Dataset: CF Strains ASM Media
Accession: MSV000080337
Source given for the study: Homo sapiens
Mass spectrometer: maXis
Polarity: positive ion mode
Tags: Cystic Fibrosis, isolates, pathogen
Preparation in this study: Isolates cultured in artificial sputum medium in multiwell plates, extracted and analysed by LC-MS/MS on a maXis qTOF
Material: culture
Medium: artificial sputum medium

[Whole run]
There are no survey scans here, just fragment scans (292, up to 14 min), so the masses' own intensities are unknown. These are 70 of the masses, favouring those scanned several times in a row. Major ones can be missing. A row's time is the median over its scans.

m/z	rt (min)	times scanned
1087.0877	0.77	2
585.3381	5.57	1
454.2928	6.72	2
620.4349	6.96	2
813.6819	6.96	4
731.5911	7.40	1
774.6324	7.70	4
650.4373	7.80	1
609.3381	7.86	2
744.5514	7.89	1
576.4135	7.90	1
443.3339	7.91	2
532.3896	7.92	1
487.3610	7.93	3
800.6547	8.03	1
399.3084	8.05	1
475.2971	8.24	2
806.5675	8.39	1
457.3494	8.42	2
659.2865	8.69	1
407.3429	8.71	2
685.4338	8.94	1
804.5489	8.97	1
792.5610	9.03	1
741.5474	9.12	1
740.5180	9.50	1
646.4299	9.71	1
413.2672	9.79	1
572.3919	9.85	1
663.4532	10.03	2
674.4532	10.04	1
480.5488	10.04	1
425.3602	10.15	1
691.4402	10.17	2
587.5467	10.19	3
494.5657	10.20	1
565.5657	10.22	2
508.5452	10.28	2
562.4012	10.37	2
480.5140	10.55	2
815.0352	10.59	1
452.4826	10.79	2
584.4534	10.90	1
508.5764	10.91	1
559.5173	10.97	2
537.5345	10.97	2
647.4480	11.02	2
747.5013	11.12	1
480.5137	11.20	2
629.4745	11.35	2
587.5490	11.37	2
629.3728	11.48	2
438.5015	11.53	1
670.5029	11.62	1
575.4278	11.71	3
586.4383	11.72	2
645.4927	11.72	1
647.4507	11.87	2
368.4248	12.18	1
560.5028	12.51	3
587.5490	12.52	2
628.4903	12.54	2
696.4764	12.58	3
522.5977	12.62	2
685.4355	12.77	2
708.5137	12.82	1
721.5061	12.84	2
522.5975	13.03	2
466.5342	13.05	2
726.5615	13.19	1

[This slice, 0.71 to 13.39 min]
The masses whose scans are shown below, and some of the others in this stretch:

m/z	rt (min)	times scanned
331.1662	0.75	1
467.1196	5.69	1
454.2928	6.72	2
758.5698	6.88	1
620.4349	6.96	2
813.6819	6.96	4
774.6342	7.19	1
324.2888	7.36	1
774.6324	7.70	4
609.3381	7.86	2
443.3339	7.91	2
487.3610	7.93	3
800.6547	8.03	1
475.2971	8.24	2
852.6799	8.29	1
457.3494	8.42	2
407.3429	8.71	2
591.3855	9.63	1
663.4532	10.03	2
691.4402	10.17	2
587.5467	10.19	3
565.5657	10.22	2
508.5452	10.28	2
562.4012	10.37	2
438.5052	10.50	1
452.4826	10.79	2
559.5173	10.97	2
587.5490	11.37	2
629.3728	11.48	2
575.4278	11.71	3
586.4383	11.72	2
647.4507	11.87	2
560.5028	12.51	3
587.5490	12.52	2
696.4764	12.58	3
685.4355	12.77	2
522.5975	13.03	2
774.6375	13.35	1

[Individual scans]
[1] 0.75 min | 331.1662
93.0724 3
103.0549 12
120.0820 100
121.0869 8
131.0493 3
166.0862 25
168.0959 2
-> Ion formula C18H23N2O4+; adduct and structure open. Class: Carboxylic acids and derivatives.

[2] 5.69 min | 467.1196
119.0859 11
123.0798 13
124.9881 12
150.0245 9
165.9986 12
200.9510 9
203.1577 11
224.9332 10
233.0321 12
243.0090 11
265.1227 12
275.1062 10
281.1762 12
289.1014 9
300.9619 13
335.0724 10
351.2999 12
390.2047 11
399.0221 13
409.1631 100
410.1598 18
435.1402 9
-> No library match. No formula scored well. Fragments with one fitting formula: 119.0859 C9H11+.

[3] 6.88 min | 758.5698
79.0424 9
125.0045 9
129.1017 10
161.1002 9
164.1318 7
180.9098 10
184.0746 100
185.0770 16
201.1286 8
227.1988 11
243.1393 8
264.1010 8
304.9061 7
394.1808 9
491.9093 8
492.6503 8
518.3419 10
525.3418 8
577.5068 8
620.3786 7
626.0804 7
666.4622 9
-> Ion formula C42H81NO8P+; adduct and structure open. Class: Glycerophospholipids.

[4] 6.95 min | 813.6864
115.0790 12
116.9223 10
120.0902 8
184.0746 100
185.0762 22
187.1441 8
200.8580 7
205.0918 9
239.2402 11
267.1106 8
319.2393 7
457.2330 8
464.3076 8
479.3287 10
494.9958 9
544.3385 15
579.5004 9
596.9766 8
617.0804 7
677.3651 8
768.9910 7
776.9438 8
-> sphingomyelin; SM 42:2;O2; C47H93N2O6P; [M+H]+.

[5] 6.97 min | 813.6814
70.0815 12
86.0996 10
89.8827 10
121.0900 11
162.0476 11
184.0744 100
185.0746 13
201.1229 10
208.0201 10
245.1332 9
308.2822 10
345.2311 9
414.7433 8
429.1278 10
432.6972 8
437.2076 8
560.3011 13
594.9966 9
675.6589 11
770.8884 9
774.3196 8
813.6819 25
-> SM 42:2;O2, C47H93N2O6P, [M+H]+; sphingomyelin by its class-specific fragments. Only the total of carbons and double bonds is known.

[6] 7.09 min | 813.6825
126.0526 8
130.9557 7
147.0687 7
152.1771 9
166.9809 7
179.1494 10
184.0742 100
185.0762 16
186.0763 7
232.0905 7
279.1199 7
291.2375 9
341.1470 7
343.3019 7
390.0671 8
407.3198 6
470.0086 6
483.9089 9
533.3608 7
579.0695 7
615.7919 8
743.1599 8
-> Fragments are those of a sphingomyelin. Mass fits SM 42:2;O2, C47H93N2O6P, as [M+H]+. Only the total of carbons and double bonds is known.

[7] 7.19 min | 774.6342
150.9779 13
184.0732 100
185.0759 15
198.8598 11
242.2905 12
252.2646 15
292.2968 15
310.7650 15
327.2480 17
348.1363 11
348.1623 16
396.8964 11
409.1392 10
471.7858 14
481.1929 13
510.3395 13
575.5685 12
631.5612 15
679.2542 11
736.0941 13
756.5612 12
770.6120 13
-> Lipid: PC O-36:1 (C44H88NO7P, [M+H]+). Only the total of carbons and double bonds is known.

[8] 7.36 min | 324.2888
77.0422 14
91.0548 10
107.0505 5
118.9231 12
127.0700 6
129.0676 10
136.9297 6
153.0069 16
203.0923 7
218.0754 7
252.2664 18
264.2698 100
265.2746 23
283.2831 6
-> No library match. Tentative formulas, best first: C20H38NO2+, score 0.41. Fragments with one fitting formula: 91.0548 C7H7+.

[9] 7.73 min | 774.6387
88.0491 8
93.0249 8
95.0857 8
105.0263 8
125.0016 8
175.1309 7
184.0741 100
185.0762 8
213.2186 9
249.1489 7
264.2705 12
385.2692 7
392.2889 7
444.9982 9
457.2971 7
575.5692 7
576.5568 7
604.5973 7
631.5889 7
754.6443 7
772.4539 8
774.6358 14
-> ether phosphatidylcholine; PC O-36:1; C44H88NO7P; [M+H]+. Only the total of carbons and double bonds is known.

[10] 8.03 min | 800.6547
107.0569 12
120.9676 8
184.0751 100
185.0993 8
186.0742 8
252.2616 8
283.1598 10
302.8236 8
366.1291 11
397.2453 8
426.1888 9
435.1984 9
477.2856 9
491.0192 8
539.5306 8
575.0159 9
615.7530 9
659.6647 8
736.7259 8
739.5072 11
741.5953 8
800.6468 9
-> Lipid: PC O-38:2 (C46H90NO7P, [M+H]+). Only the total of carbons and double bonds is known.

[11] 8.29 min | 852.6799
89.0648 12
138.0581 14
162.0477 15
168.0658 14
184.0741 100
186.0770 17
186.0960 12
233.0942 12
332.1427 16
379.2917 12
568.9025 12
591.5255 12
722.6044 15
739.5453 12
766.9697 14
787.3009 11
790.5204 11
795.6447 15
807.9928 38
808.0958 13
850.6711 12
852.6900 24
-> ether phosphatidylcholine; PC O-42:4; C50H94NO7P; [M+H]+. Only the total of carbons and double bonds is known.

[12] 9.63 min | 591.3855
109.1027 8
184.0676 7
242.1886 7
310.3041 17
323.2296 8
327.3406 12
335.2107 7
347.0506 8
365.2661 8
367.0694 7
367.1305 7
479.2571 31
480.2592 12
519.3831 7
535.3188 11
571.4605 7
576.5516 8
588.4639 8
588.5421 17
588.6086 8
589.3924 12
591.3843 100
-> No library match. No formula scored well.

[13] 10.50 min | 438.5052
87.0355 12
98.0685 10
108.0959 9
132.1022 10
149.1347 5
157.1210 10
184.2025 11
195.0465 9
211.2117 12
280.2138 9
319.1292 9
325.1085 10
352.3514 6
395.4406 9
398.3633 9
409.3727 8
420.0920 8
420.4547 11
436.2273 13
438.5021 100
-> Ion formula probably C30H64N+. This scan alone may not settle the call.

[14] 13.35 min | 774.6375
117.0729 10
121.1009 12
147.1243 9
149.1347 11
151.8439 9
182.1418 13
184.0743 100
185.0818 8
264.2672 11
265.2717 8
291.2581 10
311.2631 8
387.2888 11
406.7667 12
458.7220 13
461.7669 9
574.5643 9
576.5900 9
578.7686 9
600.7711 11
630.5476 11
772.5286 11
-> ether phosphatidylcholine; PC O-36:1; C44H88NO7P; [M+H]+. Sum composition; the individual chains are not resolved.

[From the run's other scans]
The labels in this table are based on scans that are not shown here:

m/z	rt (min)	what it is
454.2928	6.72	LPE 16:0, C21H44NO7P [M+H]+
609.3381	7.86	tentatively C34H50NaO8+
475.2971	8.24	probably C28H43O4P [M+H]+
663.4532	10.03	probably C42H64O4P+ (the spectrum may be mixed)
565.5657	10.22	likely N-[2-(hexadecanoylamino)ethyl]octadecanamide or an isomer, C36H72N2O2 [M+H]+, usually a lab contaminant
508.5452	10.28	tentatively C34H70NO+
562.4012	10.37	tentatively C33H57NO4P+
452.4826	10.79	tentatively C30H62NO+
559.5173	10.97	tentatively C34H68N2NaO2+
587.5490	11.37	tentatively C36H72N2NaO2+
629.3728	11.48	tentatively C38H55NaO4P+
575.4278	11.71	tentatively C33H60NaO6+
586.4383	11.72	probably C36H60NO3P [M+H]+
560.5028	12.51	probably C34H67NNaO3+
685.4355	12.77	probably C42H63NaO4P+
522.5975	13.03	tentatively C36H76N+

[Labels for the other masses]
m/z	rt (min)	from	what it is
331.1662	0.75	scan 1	C18H23N2O4+
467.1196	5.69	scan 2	unassigned
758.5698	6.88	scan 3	C42H81NO8P+
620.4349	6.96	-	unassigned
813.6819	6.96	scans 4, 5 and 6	SM 42:2;O2, C47H93N2O6P [M+H]+
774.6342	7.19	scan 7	PC O-36:1, C44H88NO7P [M+H]+
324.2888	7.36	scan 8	unassigned
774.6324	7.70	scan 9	PC O-36:1, C44H88NO7P [M+H]+
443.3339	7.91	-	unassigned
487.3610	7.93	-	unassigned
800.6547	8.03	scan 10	PC O-38:2, C46H90NO7P [M+H]+
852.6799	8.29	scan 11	PC O-42:4, C50H94NO7P [M+H]+
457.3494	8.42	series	likely an ethoxylated polymer, in a series with steps of C2H4O
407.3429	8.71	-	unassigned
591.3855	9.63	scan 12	unassigned
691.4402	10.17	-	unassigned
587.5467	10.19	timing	probably [M+Na]+ of the molecule that gives 565.5657 (likely N-[2-(hexadecanoylamino)ethyl]octadecanamide or an isomer), usually a lab contaminant
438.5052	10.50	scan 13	tentatively C30H64N+
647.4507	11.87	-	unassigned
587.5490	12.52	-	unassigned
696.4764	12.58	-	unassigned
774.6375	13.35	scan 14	PC O-36:1, C44H88NO7P [M+H]+

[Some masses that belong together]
- At 10.22 min, 2 masses probably come from one molecule, likely N-[2-(hexadecanoylamino)ethyl]octadecanamide or an isomer (C36H72N2O2), usually a lab contaminant: 565.5657 [M+H]+ and 587.5467 [M+Na]+.